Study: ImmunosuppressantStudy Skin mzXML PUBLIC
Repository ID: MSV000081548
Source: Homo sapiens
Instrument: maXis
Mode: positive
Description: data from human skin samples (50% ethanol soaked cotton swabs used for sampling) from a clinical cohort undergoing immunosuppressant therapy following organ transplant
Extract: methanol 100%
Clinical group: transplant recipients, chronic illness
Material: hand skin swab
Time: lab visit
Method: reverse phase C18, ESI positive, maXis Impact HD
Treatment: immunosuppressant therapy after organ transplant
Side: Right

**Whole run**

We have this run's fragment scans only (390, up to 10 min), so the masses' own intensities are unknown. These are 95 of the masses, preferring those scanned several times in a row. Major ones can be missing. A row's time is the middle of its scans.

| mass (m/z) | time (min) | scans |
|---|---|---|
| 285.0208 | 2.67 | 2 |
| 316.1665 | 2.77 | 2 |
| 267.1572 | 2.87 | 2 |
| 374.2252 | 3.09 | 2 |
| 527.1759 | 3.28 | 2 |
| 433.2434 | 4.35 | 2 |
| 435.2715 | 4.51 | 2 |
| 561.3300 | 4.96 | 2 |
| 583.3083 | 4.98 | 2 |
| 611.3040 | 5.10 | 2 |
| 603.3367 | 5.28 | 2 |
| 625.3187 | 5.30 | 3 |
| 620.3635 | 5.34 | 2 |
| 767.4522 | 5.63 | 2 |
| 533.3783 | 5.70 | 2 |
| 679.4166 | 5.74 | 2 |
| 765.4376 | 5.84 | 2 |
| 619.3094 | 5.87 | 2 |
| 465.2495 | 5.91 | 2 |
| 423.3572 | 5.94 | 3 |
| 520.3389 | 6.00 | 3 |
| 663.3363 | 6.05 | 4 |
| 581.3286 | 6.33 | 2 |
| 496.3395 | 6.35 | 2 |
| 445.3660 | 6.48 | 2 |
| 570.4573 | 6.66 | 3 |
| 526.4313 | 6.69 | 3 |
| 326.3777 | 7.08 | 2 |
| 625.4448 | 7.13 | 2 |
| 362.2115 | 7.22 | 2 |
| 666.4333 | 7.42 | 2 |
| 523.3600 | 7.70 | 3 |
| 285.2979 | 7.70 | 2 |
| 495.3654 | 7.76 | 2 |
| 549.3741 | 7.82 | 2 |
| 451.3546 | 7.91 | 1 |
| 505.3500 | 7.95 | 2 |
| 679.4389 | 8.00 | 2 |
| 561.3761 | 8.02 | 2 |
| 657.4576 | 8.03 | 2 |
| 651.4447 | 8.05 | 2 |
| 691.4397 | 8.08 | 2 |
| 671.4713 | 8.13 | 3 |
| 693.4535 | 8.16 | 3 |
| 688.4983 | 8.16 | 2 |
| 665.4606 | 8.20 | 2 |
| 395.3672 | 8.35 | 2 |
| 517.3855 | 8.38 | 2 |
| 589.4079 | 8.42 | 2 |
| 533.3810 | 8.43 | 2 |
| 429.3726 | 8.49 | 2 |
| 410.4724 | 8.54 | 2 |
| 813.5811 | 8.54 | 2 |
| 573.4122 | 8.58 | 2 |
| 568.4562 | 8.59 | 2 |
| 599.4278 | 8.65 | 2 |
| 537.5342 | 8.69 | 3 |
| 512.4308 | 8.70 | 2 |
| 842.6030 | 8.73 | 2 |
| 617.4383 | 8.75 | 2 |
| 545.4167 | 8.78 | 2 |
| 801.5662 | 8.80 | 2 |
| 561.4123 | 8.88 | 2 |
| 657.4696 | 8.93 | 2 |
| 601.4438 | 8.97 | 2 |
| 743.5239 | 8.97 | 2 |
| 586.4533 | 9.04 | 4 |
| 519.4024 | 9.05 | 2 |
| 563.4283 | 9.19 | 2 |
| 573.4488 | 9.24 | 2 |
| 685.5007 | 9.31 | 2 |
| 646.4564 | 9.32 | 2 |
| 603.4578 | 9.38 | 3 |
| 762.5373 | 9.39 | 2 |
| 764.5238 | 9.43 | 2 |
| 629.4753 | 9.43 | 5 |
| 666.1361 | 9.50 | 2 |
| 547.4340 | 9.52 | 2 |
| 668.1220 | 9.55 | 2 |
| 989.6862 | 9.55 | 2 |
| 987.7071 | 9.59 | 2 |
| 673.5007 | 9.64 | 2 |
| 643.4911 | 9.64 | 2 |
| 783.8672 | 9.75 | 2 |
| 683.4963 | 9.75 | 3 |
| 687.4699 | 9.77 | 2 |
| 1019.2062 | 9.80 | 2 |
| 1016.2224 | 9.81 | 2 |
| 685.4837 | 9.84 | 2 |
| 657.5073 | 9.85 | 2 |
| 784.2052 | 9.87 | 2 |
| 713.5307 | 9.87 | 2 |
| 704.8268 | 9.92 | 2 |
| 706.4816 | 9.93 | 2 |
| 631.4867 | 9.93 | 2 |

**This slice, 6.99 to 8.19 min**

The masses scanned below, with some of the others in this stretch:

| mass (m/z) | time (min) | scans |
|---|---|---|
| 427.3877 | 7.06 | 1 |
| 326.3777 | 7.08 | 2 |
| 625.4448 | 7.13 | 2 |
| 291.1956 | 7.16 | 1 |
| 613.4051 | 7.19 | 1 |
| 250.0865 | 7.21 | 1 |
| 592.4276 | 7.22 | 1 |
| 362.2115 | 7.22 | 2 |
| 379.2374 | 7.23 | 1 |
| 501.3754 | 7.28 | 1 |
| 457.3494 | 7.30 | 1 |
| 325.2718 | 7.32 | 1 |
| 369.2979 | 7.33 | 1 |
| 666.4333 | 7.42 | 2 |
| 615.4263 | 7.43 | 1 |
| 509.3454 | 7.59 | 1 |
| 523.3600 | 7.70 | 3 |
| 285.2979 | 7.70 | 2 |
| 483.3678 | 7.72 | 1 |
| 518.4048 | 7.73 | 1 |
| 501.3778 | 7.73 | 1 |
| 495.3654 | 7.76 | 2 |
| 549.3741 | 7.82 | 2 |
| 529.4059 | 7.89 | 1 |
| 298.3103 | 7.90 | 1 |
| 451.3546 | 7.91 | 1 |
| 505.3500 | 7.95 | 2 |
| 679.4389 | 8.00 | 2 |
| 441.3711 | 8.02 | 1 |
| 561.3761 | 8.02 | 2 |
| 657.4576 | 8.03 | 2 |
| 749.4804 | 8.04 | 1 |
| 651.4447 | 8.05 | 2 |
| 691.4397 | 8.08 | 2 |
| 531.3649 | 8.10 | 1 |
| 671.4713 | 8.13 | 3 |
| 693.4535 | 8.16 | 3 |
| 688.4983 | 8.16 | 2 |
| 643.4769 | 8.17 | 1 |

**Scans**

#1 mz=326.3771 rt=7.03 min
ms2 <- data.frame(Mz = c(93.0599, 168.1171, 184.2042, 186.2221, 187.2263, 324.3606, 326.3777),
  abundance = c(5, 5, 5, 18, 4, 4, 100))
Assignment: [M]+ of C22H48N; a weak lead is Didecyl-dimethylammonium, CCCCCCCCCC[N+](C)(C)CCCCCCCCCC or something close to it.

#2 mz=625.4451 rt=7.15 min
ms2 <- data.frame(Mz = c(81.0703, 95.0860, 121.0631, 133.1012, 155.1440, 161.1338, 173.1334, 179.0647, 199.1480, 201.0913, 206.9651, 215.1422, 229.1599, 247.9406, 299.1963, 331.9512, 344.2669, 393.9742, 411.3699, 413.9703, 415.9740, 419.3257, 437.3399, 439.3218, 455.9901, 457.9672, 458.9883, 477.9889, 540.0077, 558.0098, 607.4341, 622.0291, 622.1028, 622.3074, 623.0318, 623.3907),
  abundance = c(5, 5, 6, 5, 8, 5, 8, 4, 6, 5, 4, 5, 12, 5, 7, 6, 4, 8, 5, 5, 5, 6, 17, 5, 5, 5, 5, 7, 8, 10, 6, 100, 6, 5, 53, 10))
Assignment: Small ions: 173.1334 C13H17+, 155.1440 C10H19O+, 95.0860 C7H11+.

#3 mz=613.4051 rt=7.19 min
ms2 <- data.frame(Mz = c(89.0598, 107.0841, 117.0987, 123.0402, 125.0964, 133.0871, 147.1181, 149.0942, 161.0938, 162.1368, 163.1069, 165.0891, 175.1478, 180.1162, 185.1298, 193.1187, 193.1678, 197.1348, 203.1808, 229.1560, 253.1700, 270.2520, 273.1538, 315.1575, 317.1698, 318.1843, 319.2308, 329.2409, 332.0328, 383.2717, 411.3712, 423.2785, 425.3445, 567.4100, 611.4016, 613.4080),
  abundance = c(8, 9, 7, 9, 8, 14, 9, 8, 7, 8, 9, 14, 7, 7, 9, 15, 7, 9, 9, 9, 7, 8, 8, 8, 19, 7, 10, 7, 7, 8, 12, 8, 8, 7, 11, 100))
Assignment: Best ion formula, uncertain: C35H58NaO7+. Another ion of the same compound would help confirm this.

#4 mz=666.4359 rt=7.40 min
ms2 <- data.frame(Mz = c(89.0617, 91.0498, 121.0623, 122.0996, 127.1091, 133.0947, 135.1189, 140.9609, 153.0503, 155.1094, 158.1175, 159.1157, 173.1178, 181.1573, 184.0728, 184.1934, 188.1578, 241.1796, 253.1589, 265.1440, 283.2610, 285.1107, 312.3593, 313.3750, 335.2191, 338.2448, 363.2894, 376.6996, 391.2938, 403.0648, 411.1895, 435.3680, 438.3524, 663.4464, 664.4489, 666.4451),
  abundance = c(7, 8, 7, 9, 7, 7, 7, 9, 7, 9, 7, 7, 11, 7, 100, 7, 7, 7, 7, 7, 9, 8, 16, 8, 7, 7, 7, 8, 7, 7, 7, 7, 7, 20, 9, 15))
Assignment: Likely formula C33H64NO10P ([M+H]+, ion C33H65NO10P+). This scan alone may not settle the call.
Peaks: 158.1175 = C8H16NO2+; 173.1178 = C9H17O3+; 184.0728 = C5H15NO4P+; 241.1796 = C14H25O3+; 253.1589 = C18H21O+; 265.1440 = C15H21O4+; 338.2448 = C16H37NO4P+; 363.2894 = C23H39O3+; 435.3680 = C24H51O6+

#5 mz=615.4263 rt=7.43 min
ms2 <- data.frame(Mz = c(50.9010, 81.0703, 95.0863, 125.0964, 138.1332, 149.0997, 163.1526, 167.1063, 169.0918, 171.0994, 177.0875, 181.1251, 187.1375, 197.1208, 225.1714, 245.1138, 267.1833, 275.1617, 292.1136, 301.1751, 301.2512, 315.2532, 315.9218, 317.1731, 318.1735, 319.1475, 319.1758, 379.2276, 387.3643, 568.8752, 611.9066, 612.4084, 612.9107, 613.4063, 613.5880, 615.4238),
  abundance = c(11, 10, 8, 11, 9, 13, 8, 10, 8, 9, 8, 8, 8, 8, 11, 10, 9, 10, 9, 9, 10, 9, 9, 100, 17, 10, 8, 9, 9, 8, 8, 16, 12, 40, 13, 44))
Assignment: Best ion formula, uncertain: C37H59O7+.

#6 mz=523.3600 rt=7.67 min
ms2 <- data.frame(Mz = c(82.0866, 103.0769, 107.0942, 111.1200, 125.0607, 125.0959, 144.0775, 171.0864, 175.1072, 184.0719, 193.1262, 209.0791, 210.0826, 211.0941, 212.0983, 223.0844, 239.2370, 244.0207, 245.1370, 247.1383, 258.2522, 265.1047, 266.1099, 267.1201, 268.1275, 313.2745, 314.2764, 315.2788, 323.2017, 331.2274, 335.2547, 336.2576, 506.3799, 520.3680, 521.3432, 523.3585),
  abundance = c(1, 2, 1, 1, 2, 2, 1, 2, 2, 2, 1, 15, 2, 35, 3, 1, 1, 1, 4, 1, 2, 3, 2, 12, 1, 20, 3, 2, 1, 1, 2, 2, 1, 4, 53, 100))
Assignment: Ion formula C28H52NaO7+; adduct and structure open. Likely class: Glycerolipids.
Peaks: 209.0791 = C9H14NaO4+; 211.0941 = C9H16NaO4+; 265.1047 = C12H18NaO5+; 267.1201 = C12H20NaO5+; 313.2745 = C19H37O3+; 523.3585 = C28H52NaO7+ (precursor)

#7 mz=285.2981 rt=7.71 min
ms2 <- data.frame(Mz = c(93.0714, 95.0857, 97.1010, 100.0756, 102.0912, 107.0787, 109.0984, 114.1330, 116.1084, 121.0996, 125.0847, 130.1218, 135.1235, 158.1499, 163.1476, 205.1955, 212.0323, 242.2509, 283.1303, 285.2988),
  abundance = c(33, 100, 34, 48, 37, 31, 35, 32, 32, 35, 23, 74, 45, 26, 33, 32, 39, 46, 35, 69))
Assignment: No annotation.

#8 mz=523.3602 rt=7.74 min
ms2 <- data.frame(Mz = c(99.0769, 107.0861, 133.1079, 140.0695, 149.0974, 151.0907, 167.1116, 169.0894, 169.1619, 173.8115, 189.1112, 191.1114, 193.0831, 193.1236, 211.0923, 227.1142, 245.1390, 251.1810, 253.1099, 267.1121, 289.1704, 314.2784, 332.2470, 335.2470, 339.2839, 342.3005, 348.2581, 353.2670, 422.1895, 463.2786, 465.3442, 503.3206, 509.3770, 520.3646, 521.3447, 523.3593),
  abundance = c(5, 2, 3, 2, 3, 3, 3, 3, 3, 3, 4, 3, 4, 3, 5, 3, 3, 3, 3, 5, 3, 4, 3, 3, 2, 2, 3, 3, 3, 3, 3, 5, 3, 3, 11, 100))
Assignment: Ion formula C28H52NaO7+; adduct and structure open. This scan alone may not settle the call.

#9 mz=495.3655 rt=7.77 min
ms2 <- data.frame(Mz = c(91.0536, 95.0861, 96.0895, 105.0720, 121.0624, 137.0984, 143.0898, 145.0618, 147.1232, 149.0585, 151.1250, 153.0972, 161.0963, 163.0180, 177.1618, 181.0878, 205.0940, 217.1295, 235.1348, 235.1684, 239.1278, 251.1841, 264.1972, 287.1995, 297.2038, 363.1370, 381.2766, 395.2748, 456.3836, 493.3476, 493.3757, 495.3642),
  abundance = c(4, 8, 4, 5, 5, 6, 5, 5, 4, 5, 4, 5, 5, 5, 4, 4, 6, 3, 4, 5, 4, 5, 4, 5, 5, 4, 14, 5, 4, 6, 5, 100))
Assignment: Best ion formula, uncertain: C27H52NaO6+. Another ion of the same compound would help confirm this.

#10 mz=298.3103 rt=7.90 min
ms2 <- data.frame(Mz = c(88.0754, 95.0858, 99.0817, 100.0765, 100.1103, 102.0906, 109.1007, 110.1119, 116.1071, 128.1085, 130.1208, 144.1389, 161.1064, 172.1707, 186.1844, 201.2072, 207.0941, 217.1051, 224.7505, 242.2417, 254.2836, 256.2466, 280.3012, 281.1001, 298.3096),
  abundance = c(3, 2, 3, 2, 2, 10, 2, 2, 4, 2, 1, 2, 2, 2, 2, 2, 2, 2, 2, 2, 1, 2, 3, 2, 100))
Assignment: Likely formula C19H39NO ([M+H]+, ion C19H40NO+).
Peaks: 88.0754 = C4H10NO+; 95.0858 = C7H11+; 100.0765 = C5H10NO+; 102.0906 = C5H12NO+; 109.1007 = C8H13+; 116.1071 = C6H14NO+; 144.1389 = C8H18NO+; 172.1707 = C10H22NO+; 186.1844 = C11H24NO+; 254.2836 = C17H36N+; 280.3012 = C19H38N+; 298.3096 = C19H40NO+ (precursor)

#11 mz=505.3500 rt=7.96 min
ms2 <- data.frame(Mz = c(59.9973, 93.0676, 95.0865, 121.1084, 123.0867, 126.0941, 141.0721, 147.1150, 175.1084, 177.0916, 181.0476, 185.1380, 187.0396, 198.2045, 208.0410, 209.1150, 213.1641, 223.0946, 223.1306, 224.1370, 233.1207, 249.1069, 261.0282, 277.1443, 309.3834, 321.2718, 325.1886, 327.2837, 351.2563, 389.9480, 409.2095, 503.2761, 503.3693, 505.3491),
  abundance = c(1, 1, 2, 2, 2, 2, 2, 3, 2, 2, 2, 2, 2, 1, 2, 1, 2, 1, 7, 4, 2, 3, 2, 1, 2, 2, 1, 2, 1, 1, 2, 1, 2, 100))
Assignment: Best ion formula, uncertain: C28H50NaO6+. This scan alone may not settle the call.

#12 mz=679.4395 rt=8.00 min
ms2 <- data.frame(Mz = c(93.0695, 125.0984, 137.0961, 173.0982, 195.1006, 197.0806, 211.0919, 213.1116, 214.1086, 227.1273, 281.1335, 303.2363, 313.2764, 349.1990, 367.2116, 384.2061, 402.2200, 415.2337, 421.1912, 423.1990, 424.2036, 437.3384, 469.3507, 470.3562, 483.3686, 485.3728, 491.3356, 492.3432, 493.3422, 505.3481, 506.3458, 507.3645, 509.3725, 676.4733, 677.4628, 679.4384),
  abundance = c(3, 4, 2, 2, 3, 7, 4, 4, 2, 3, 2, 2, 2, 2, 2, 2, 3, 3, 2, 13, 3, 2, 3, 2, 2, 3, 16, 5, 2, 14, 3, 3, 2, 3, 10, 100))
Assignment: Best ion formula, uncertain: C36H64NaO10+.
Peaks: 93.0695 = C7H9+; 137.0961 = C9H13O+; 195.1006 = C11H15O3+; 197.0806 = C10H13O4+; 213.1116 = C11H17O4+; 227.1273 = C12H19O4+; 281.1335 = C22H17+; 415.2337 = C21H35O8+; 423.1990 = C20H32NaO8+; 437.3384 = C28H46NaO2+; 505.3481 = C28H50NaO6+; 507.3645 = C28H52NaO6+; 679.4384 = C36H64NaO10+ (precursor)

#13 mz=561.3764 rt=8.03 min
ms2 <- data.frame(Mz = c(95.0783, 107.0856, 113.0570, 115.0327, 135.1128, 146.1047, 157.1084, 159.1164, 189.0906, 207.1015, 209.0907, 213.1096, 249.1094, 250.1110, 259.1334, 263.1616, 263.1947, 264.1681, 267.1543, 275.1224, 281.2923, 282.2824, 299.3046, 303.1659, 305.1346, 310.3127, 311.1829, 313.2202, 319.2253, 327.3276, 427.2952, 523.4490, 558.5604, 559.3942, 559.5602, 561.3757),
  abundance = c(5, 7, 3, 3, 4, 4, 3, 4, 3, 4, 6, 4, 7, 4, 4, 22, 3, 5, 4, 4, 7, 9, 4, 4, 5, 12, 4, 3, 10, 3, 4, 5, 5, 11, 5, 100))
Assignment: Best ion formula, uncertain: C31H54NaO7+. This scan alone may not settle the call.

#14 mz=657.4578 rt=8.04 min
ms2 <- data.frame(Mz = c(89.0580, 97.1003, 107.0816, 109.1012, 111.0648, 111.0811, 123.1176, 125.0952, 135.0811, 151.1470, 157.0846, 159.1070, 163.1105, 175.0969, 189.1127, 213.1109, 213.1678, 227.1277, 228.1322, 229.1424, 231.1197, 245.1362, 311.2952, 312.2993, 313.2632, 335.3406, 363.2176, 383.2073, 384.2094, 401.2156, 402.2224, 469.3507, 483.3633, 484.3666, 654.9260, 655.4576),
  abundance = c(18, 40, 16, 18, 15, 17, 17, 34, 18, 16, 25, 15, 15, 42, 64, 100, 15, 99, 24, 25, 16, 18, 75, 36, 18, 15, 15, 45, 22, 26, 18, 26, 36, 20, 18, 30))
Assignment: Best ion formula, uncertain: C36H65O10+.
Peaks: 97.1003 = C7H13+; 109.1012 = C8H13+; 111.0811 = C7H11O+; 123.1176 = C9H15+; 125.0952 = C8H13O+; 135.0811 = C9H11O+; 175.0969 = C8H15O4+; 189.1127 = C9H17O4+; 213.1109 = C11H17O4+; 227.1277 = C12H19O4+; 229.1424 = C12H21O4+; 311.2952 = C20H39O2+; 383.2073 = C20H31O7+; 401.2156 = C20H33O8+; 402.2224 = C20H34O8+•; 469.3507 = C27H49O6+

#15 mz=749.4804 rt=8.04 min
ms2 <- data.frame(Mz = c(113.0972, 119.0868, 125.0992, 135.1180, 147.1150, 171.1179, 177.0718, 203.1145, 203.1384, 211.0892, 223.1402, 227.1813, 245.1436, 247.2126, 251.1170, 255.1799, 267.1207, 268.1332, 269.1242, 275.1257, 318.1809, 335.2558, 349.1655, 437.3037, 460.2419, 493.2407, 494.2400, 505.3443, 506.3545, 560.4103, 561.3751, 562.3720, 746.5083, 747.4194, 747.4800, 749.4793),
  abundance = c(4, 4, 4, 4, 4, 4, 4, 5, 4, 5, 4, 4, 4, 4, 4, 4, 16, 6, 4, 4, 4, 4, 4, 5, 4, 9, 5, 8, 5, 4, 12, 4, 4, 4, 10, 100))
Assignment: Small ions: 171.1179 C13H15+, 113.0972 C7H13O+.

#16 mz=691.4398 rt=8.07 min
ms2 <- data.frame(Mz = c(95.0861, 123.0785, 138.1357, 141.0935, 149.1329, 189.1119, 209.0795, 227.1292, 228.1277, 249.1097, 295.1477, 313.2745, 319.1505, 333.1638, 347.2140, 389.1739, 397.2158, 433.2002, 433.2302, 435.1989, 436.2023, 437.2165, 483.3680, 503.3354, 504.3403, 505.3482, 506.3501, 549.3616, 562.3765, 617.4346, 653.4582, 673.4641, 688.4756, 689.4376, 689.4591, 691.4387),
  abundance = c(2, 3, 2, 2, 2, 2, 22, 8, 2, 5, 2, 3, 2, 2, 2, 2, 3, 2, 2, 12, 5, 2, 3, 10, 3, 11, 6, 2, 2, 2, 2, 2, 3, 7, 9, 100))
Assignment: Best ion formula, uncertain: C37H64NaO10+.
Peaks: 95.0861 = C7H11+; 123.0785 = C6H12NaO+; 149.1329 = C11H17+; 189.1119 = C9H17O4+; 209.0795 = C9H14NaO4+; 227.1292 = C12H19O4+; 249.1097 = C12H18NaO4+; 313.2745 = C19H37O3+; 319.1505 = C16H24NaO5+; 333.1638 = C26H21+; 435.1989 = C21H32NaO8+; 505.3482 = C28H50NaO6+; 691.4387 = C37H64NaO10+ (precursor)

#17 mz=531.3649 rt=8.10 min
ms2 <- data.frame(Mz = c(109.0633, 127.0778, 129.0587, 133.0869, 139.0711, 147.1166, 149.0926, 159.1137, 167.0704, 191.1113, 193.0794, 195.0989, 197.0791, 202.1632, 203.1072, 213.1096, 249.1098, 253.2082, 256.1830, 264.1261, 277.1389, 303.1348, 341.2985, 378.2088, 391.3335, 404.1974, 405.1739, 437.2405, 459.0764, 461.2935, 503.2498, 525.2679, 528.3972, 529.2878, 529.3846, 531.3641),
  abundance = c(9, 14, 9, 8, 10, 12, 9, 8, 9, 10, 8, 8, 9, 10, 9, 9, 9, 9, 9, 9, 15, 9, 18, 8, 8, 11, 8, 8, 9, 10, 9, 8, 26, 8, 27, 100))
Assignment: Small ions: 147.1166 C11H15+, 133.0869 C6H13O3+. Commonly read as 133.0869 (polyethylene glycol unit), though other structures fit.

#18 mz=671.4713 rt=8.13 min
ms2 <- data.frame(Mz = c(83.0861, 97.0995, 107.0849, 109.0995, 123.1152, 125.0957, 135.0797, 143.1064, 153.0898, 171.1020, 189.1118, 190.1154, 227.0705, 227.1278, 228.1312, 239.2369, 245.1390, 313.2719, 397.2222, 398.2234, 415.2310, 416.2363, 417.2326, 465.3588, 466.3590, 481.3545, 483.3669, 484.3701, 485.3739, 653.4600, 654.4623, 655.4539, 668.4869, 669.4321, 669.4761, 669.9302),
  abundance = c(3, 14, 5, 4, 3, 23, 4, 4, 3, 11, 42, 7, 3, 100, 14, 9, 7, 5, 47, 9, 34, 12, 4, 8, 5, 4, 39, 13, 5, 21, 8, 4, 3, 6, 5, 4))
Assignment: Best ion formula, uncertain: C37H67O10+.
Peaks: 107.0849 = C8H11+; 125.0957 = C8H13O+; 171.1020 = C9H15O3+; 189.1118 = C9H17O4+; 227.1278 = C12H19O4+; 239.2369 = C16H31O+; 245.1390 = C12H21O5+; 313.2719 = C19H37O3+; 397.2222 = C21H33O7+; 415.2310 = C21H35O8+; 465.3588 = C28H49O5+; 483.3669 = C28H51O6+; 653.4600 = C37H65O9+

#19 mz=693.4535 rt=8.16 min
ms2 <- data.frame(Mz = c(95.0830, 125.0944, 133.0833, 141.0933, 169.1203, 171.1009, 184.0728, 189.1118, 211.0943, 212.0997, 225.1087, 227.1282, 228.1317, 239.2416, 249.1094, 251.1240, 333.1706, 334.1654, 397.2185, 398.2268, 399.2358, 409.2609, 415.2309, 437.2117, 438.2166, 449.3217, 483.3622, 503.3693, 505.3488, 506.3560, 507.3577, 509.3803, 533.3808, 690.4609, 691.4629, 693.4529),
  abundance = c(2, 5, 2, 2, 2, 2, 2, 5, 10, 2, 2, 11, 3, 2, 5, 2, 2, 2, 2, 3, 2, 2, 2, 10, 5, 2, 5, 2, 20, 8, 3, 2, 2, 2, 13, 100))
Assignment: Best ion formula, uncertain: C37H66NaO10+.
Peaks: 125.0944 = C6H14NaO+; 169.1203 = C8H18NaO2+; 171.1009 = C9H15O3+; 189.1118 = C9H17O4+; 211.0943 = C9H16NaO4+; 225.1087 = C10H18NaO4+; 227.1282 = C12H19O4+; 249.1094 = C12H18NaO4+; 251.1240 = C12H20NaO4+; 333.1706 = C19H25O5+; 397.2185 = C19H34NaO7+; 409.2609 = C23H37O6+; 449.3217 = C25H46NaO5+; 503.3693 = C29H52NaO5+; 505.3488 = C28H50NaO6+; 509.3803 = C28H54NaO6+; 693.4529 = C37H66NaO10+ (precursor)

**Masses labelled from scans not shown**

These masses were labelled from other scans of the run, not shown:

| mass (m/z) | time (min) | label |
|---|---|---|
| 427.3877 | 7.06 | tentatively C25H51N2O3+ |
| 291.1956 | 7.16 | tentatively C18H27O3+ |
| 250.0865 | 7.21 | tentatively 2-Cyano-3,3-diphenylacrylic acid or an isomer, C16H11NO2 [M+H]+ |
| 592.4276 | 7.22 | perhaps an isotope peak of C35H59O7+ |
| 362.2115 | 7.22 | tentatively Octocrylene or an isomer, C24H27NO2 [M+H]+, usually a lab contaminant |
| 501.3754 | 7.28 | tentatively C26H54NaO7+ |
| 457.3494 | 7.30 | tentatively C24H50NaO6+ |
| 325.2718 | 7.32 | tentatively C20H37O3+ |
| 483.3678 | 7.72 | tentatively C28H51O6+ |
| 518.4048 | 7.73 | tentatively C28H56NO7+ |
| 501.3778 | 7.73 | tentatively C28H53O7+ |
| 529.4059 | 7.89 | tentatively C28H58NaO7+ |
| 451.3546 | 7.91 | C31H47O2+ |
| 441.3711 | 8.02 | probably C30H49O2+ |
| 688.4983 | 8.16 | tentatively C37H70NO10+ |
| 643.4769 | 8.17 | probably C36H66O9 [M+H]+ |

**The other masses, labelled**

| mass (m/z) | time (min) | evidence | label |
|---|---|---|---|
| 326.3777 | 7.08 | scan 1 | tentatively Didecyl-dimethylammonium or an isomer, C22H48N [M]+, usually a lab contaminant |
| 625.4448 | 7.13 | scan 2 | unassigned |
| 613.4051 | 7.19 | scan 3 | tentatively C35H58NaO7+ |
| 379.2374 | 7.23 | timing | probably [M+NH4]+ of the molecule that gives 362.2115 (tentatively Octocrylene or an isomer), usually a lab contaminant |
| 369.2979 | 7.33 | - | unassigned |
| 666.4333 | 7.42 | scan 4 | probably C33H64NO10P [M+H]+ |
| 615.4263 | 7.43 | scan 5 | tentatively C37H59O7+ |
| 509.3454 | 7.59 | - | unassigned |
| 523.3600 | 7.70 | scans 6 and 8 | C28H52NaO7+ |
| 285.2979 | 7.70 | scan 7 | unassigned |
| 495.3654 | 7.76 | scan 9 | tentatively C27H52NaO6+ |
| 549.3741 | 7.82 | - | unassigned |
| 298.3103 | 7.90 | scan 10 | probably C19H39NO [M+H]+ |
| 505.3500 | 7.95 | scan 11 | tentatively C28H50NaO6+ |
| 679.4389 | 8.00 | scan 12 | tentatively C36H64NaO10+ |
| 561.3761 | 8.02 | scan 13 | tentatively C31H54NaO7+ |
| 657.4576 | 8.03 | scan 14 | tentatively C36H65O10+ |
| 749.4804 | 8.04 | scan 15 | unassigned |
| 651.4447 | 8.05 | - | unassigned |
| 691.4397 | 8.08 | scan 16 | tentatively C37H64NaO10+ |
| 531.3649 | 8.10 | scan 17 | unassigned |
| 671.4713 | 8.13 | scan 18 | tentatively C37H67O10+ |
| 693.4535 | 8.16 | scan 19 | tentatively C37H66NaO10+ |

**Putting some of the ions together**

- At 7.22 min, 2 masses probably come from one molecule, tentatively Octocrylene or an isomer (C24H27NO2), usually a lab contaminant: 362.2115 [M+H]+ and 379.2374 [M+NH4]+.